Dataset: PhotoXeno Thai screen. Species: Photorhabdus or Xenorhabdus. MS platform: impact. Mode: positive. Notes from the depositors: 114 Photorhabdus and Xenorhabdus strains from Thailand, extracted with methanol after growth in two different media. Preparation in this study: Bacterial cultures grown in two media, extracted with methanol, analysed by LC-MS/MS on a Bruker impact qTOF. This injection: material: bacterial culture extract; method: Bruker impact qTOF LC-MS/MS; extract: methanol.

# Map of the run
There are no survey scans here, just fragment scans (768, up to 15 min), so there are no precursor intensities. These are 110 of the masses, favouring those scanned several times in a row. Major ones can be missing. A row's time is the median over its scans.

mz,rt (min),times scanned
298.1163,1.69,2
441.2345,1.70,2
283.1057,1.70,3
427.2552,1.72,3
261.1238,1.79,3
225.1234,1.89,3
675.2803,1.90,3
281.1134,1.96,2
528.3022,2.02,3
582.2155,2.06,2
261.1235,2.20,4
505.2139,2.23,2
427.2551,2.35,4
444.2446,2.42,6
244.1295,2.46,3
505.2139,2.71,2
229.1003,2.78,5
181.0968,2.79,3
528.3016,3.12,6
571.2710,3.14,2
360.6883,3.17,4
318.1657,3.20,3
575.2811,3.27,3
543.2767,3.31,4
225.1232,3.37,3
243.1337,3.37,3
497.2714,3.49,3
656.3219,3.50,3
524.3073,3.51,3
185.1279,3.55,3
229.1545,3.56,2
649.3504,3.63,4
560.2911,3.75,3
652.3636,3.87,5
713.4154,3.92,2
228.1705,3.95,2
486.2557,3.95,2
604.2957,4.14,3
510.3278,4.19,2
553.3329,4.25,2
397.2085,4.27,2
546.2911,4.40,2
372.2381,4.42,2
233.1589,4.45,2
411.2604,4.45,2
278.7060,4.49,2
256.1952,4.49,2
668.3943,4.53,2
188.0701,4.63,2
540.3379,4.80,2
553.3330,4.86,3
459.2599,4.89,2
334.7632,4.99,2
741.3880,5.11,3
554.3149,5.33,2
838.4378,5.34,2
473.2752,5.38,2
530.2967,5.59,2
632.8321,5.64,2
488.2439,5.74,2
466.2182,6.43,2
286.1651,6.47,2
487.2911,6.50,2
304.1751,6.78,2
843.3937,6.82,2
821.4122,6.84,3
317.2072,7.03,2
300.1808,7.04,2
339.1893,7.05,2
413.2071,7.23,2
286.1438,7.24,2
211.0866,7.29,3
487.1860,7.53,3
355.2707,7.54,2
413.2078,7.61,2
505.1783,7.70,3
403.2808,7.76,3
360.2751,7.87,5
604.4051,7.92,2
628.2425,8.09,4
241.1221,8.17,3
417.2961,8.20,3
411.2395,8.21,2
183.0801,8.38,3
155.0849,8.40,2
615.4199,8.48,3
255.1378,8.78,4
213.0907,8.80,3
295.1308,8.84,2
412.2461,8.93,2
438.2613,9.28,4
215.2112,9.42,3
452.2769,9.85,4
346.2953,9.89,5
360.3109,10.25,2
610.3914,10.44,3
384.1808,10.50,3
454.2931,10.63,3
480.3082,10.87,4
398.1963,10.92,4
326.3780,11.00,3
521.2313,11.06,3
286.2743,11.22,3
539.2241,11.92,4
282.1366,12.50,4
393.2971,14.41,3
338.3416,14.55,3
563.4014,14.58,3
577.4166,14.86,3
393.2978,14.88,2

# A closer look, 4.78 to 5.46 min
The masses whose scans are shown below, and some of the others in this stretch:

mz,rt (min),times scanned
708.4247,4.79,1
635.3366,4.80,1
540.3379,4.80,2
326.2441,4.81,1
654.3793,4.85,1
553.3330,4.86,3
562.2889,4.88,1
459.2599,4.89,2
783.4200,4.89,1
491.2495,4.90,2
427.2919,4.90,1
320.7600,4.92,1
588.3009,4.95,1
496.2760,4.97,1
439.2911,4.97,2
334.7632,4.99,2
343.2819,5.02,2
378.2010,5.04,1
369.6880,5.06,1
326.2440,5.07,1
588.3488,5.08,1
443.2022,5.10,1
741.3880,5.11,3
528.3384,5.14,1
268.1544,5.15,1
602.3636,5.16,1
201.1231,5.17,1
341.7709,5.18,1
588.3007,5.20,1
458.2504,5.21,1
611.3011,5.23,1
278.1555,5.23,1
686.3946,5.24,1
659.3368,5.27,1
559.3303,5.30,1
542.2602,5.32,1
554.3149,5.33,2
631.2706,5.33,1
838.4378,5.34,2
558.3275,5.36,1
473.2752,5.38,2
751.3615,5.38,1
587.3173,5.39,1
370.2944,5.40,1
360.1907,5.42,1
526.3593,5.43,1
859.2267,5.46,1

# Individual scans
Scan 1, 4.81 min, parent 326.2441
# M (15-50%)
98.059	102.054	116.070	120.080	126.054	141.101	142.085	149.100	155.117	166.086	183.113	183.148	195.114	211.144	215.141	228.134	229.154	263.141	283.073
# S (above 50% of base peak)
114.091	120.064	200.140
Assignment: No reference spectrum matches. No confident formula. Low-mass fragments fit 120.064 C4H10NO3+, 116.070 C5H10NO2+, 102.054 C4H8NO2+.

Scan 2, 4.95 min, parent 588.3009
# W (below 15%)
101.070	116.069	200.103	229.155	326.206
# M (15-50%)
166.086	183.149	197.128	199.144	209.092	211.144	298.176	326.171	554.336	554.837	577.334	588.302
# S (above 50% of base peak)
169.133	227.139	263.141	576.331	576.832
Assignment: Likely formula C29H41N5O8 ([M+H]+, ion C29H42N5O8+). A better scan would help confirm this.
Fragment ions: 101.070 = C4H9N2O+; 116.069 = C5H10NO2+; 166.086 = C9H12NO2+; 169.133 = C9H17N2O+; 183.149 = C10H19N2O+; 197.128 = C10H17N2O2+; 199.144 = C10H19N2O2+; 209.092 = C10H13N2O3+; 227.139 = C11H19N2O3+; 263.141 = C19H19O+; 588.302 = precursor
Possible structures for C29H41N5O8 [M+H]+ (probability): 0.44 CC(C)C(NC(=O)C1CCCN1)C(=O)NC(CCC(=O)O)C(=O)N1CCCC1C(=O)NC(Cc1ccccc1)C(=O)O; 0.56 not listed

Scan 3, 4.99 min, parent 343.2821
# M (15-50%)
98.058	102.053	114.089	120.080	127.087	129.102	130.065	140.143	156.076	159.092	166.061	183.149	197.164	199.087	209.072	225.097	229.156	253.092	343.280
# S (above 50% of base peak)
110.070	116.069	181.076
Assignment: Best ion formula, uncertain: C16H35N6O2+. A better scan would help confirm this.
Fragment ions: 110.070 = C5H8N3+; 116.069 = C5H10NO2+; 127.087 = C6H11N2O+; 129.102 = C6H13N2O+; 130.065 = C9H8N+; 140.143 = C9H18N+; 156.076 = C6H10N3O2+; 159.092 = C10H11N2+; 166.061 = C7H8N3O2+; 181.076 = C12H9N2+; 183.149 = C10H19N2O+; 197.164 = C11H21N2O+; 343.280 = precursor

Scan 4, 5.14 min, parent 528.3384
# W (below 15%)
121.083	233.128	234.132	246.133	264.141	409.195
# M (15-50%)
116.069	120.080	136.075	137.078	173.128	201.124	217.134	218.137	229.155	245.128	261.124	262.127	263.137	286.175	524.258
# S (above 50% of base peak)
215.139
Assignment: Likely formula C25H45N5O7 ([M+H]+, ion C25H46N5O7+).
Fragment ions: 116.069 = C5H10NO2+; 136.075 = C8H10NO+; 173.128 = C8H17N2O2+; 215.139 = C10H19N2O3+; 217.134 = C13H17N2O+; 263.137 = C14H19N2O3+

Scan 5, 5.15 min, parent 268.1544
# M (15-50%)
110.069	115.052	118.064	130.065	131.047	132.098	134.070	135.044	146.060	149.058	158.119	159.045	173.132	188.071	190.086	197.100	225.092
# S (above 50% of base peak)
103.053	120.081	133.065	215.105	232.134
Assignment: Likely formula C14H21NO4 ([M+H]+, ion C14H22NO4+). A better scan would help confirm this.
Fragment ions: 103.053 = C8H7+; 115.052 = C9H7+; 118.064 = C8H8N+; 130.065 = C9H8N+; 131.047 = C9H7O+; 133.065 = C9H9O+; 135.044 = C8H7O2+; 146.060 = C9H8NO+; 149.058 = C9H9O2+; 173.132 = C13H17+; 188.071 = C11H10NO2+; 190.086 = C11H12NO2+; 215.105 = C14H15O2+; 232.134 = C14H18NO2+

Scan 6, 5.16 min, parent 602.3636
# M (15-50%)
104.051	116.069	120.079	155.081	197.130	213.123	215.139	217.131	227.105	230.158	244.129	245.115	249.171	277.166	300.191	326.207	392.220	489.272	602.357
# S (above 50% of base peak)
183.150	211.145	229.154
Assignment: Likely formula C30H47N7O6 ([M+H]+, ion C30H48N7O6+). A better scan would help confirm this.
Fragment ions: 116.069 = C5H10NO2+; 155.081 = C7H11N2O2+; 183.150 = C10H19N2O+; 197.130 = C15H17+; 213.123 = C10H17N2O3+; 215.139 = C10H19N2O3+; 217.131 = C13H17N2O+; 229.154 = C11H21N2O3+; 489.272 = C25H37N4O6+; 602.357 = precursor

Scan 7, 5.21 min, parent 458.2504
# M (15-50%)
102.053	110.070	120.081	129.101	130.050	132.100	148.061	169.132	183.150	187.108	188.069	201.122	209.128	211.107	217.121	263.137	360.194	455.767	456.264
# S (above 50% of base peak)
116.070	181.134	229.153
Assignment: Best ion formula, uncertain: C22H32N7O4+. A better scan would help confirm this.
Fragment ions: 110.070 = C5H8N3+; 116.070 = C5H10NO2+; 129.101 = C6H13N2O+; 130.050 = C5H8NO3+; 169.132 = C9H17N2O+; 181.134 = C10H17N2O+; 183.150 = C10H19N2O+; 187.108 = C8H15N2O3+; 188.069 = C11H10NO2+; 201.122 = C9H17N2O3+; 209.128 = C11H17N2O2+; 211.107 = C10H15N2O3+; 229.153 = C11H21N2O3+; 263.137 = C14H19N2O3+

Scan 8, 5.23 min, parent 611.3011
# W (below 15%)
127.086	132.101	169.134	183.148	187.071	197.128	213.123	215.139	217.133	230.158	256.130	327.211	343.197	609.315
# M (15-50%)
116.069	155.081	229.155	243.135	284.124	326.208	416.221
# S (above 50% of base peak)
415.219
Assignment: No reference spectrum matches. No confident formula. Low-mass fragments fit 169.134 C9H17N2O+, 116.069 C5H10NO2+.

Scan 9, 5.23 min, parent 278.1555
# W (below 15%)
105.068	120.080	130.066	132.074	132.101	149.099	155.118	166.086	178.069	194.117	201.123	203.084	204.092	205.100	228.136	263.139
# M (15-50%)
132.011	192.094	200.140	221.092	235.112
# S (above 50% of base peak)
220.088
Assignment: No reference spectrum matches. Formula candidates: C19H20NO+, score 0.32; C16H24NOS+, score 0.21.

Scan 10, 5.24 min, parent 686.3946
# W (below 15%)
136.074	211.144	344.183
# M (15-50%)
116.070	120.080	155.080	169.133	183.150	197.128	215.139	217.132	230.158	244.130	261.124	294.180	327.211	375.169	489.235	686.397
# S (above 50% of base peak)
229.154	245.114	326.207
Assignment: Likely formula C33H51N9O7 ([M+H]+, ion C33H52N9O7+). A better scan would help confirm this.
Fragment ions: 116.070 = C5H10NO2+; 136.074 = C8H10NO+; 155.080 = C7H11N2O2+; 169.133 = C9H17N2O+; 183.150 = C10H19N2O+; 197.128 = C10H17N2O2+; 211.144 = C11H19N2O2+; 217.132 = C13H17N2O+; 229.154 = C11H21N2O3+; 489.235 = C24H33N4O7+; 686.397 = precursor
Possible structures for C33H51N9O7 [M+H]+ (probability): 0.45 CCC(C)C(NC(=O)C1CCCN1C(=O)C(Cc1ccccc1)NC(=O)C1CCCN1C(=O)CNC(=O)C(N)CCCNC(=N)N)C(=O)O; 0.55 not listed

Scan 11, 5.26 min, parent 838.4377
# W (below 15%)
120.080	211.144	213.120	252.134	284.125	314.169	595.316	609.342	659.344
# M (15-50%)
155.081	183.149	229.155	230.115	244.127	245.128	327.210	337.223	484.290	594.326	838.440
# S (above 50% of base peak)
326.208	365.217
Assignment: Likely formula C41H59N9O10 ([M+H]+, ion C41H60N9O10+). A better scan would help confirm this.
Fragment ions: 155.081 = C7H11N2O2+; 183.149 = C10H19N2O+; 211.144 = C11H19N2O2+; 838.440 = precursor
Possible structures for C41H59N9O10 [M+H]+ (probability): 0.46 CCC(C)C(NC(=O)C1CCCN1C(=O)CNC(=O)C1CCCN1C(=O)C(Cc1ccccc1)NC(=O)C1CCCN1)C(=O)N1CCCC1C(=O)NC(CC(N)=O)C(=O)O; 0.04 CC(C)CC(NC(=O)C1CCCN1C(=O)CNC(=O)C1CCCN1C(=O)C(Cc1ccccc1)NC(=O)C1CCCN1)C(=O)N1CCCC1C(=O)NC(CC(N)=O)C(=O)O (in silico); 0.50 not listed

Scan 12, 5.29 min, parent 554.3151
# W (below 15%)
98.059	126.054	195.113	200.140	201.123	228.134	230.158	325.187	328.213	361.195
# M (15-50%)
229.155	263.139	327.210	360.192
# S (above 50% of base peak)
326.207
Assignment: Likely formula C26H43N5O8 ([M+H]+, ion C26H44N5O8+). A better scan would help confirm this.
Fragment ions: 126.054 = C6H8NO2+; 229.155 = C11H21N2O3+
Possible structures for C26H43N5O8 [M+H]+ (probability): 0.07 CCC(C)C(NC(=O)C1CCCN1C(=O)C1CCCN1C(=O)C(NC(=O)C(N)CC(=O)O)C(C)CC)C(=O)O (in silico); 0.03 CCC(C)C(NC(=O)C(N)CC(=O)O)C(=O)N1CCCC1C(=O)N1CCCC1C(=O)NC(CC(C)C)C(=O)O (in silico); 0.90 not listed

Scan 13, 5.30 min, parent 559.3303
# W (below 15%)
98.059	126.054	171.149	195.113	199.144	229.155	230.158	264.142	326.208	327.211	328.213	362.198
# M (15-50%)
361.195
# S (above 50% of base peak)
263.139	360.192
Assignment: [M+H]+ of C29H43N5O6; a weak lead is CC(C)C(N)C(=O)NC(C(=O)N1CCCC1C(=O)N1CCCC1C(=O)NC(Cc1ccccc1)C(=O)O)C(C)C or something close to it. What was isolated is the M+1 isotope of that ion.

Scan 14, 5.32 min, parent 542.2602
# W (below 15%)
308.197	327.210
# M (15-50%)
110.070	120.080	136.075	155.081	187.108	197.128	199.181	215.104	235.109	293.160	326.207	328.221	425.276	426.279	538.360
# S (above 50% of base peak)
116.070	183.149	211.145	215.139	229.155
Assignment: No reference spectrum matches. No confident formula. Low-mass fragments fit 116.070 C5H10NO2+.

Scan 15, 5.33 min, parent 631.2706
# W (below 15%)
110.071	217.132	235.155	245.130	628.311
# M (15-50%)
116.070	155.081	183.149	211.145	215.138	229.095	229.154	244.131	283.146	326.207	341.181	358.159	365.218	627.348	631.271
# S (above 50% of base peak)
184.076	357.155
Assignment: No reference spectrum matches. No confident formula. Low-mass fragments fit 116.070 C5H10NO2+.

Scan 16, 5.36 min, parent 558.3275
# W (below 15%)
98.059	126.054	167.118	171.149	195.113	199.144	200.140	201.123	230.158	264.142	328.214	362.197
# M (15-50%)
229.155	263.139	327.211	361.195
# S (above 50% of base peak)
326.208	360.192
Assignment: [M+H]+ of C29H43N5O6; probably CC(C)C(N)C(=O)NC(C(=O)N1CCCC1C(=O)N1CCCC1C(=O)NC(Cc1ccccc1)C(=O)O)C(C)C or a near isomer. A better scan would help confirm this.
Fragment ions: 126.054 = C6H8NO2+; 171.149 = C9H19N2O+; 195.113 = C10H15N2O2+; 199.144 = C10H19N2O2+; 201.123 = C9H17N2O3+; 360.192 = C19H26N3O4+

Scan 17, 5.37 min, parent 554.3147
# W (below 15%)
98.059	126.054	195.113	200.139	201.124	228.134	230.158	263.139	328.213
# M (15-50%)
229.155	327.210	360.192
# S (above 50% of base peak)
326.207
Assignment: Likely formula C26H43N5O8 ([M+H]+, ion C26H44N5O8+). Likely class: Polypeptides. A better scan would help confirm this.
Fragment ions: 126.054 = C6H8NO2+; 200.139 = C9H18N3O2+
Possible structures for C26H43N5O8 [M+H]+ (probability): 0.07 CCC(C)C(NC(=O)C1CCCN1C(=O)C1CCCN1C(=O)C(NC(=O)C(N)CC(=O)O)C(C)CC)C(=O)O (in silico); 0.03 CCC(C)C(NC(=O)C(N)CC(=O)O)C(=O)N1CCCC1C(=O)N1CCCC1C(=O)NC(CC(C)C)C(=O)O (in silico); 0.90 not listed

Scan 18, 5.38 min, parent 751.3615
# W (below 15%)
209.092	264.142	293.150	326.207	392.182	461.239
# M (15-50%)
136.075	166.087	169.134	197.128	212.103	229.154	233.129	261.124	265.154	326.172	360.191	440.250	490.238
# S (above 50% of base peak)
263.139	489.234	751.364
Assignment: [M+H]+ of C38H50N6O10; probably CC(C)C(NC(=O)C1CCCN1C(=O)C(N)Cc1ccc(O)cc1)C(=O)NC(CCC(=O)O)C(=O)N1CCCC1C(=O)NC(Cc1ccccc1)C(=O)O or a near isomer.
Fragment ions: 136.075 = C8H10NO+; 166.087 = C9H12NO2+; 169.134 = C9H17N2O+; 197.128 = C10H17N2O2+; 209.092 = C10H13N2O3+; 229.154 = C11H21N2O3+; 265.154 = C14H21N2O3+; 751.364 = precursor

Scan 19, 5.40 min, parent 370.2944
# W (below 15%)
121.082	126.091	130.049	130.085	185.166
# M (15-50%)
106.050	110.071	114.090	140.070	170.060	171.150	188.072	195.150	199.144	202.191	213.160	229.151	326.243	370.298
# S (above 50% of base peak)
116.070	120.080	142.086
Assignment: Best ion formula, uncertain: C21H40NO4+.
Fragment ions: 106.050 = C3H8NO3+; 114.090 = C6H12NO+; 116.070 = C5H10NO2+; 126.091 = C7H12NO+; 130.049 = C5H8NO3+; 130.085 = C6H12NO2+; 140.070 = C7H10NO2+; 142.086 = C7H12NO2+

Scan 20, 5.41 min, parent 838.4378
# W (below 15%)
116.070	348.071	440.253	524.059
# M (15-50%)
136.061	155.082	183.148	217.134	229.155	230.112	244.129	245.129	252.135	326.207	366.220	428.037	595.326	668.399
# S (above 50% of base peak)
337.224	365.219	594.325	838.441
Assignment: Likely formula C41H59N9O10 ([M+H]+, ion C41H60N9O10+). A better scan would help confirm this.
Fragment ions: 116.070 = C5H10NO2+; 155.082 = C7H11N2O2+; 183.148 = C10H19N2O+; 217.134 = C13H17N2O+; 838.441 = precursor
Possible structures for C41H59N9O10 [M+H]+ (probability): 0.46 CCC(C)C(NC(=O)C1CCCN1C(=O)CNC(=O)C1CCCN1C(=O)C(Cc1ccccc1)NC(=O)C1CCCN1)C(=O)N1CCCC1C(=O)NC(CC(N)=O)C(=O)O; 0.04 CC(C)CC(NC(=O)C1CCCN1C(=O)CNC(=O)C1CCCN1C(=O)C(Cc1ccccc1)NC(=O)C1CCCN1)C(=O)N1CCCC1C(=O)NC(CC(N)=O)C(=O)O (in silico); 0.50 not listed

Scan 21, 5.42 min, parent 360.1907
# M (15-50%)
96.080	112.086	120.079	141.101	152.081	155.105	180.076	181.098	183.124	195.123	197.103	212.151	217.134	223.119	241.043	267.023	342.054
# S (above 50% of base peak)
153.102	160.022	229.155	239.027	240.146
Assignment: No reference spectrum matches. No confident formula.

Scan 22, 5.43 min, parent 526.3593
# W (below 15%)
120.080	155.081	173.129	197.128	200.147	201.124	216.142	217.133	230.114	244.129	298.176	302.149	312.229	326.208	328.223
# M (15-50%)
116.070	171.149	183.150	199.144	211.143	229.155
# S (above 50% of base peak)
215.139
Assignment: Likely formula C26H47N5O6 ([M+H]+, ion C26H48N5O6+).
Fragment ions: 116.070 = C5H10NO2+; 155.081 = C7H11N2O2+; 171.149 = C9H19N2O+; 173.129 = C8H17N2O2+; 183.150 = C10H19N2O+; 197.128 = C10H17N2O2+; 199.144 = C10H19N2O2+; 211.143 = C11H19N2O2+; 217.133 = C13H17N2O+; 298.176 = C14H24N3O4+; 312.229 = C16H30N3O3+; 326.208 = C16H28N3O4+; 328.223 = C16H30N3O4+

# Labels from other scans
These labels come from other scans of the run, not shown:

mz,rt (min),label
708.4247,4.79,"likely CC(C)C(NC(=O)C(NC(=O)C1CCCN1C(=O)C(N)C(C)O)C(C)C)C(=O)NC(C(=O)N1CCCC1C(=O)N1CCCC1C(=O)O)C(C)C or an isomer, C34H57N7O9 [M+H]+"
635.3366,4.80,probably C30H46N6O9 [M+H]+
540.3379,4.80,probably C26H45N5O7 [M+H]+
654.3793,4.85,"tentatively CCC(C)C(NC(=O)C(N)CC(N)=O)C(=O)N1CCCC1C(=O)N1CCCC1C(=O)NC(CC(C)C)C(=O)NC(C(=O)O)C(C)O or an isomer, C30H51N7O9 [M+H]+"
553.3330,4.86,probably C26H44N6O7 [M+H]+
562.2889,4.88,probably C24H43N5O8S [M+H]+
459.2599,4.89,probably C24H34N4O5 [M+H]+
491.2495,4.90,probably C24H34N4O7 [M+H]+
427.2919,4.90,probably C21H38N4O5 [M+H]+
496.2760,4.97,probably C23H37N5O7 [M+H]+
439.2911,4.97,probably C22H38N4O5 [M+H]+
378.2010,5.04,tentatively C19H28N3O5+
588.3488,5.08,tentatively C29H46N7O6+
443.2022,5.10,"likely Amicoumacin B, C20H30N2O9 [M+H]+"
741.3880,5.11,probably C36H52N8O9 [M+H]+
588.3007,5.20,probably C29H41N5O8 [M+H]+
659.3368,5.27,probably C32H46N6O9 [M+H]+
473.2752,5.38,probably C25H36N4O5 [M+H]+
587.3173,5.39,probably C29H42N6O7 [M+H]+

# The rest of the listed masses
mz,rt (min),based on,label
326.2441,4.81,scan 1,not assigned
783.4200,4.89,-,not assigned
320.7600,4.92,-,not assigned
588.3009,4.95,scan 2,probably C29H41N5O8 [M+H]+
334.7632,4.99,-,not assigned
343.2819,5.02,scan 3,tentatively C16H35N6O2+
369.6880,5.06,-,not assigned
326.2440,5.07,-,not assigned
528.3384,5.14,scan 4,probably C25H45N5O7 [M+H]+
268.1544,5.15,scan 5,probably C14H21NO4 [M+H]+
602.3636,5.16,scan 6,probably C30H47N7O6 [M+H]+
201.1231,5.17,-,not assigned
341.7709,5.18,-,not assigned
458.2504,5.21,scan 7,tentatively C22H32N7O4+
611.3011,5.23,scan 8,not assigned
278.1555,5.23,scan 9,not assigned
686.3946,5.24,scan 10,probably C33H51N9O7 [M+H]+
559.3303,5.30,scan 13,perhaps an isotope peak of C29H44N5O6+
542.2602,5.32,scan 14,not assigned
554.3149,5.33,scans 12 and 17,probably C26H43N5O8 [M+H]+
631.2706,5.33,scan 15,not assigned
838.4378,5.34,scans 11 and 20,probably C41H59N9O10 [M+H]+
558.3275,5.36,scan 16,"likely CC(C)C(N)C(=O)NC(C(=O)N1CCCC1C(=O)N1CCCC1C(=O)NC(Cc1ccccc1)C(=O)O)C(C)C or an isomer, C29H43N5O6 [M+H]+"
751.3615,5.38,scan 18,"likely CC(C)C(NC(=O)C1CCCN1C(=O)C(N)Cc1ccc(O)cc1)C(=O)NC(CCC(=O)O)C(=O)N1CCCC1C(=O)NC(Cc1ccccc1)C(=O)O or an isomer, C38H50N6O10 [M+H]+"
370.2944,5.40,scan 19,tentatively C21H40NO4+
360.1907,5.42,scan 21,not assigned
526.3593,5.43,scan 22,probably C26H47N5O6 [M+H]+
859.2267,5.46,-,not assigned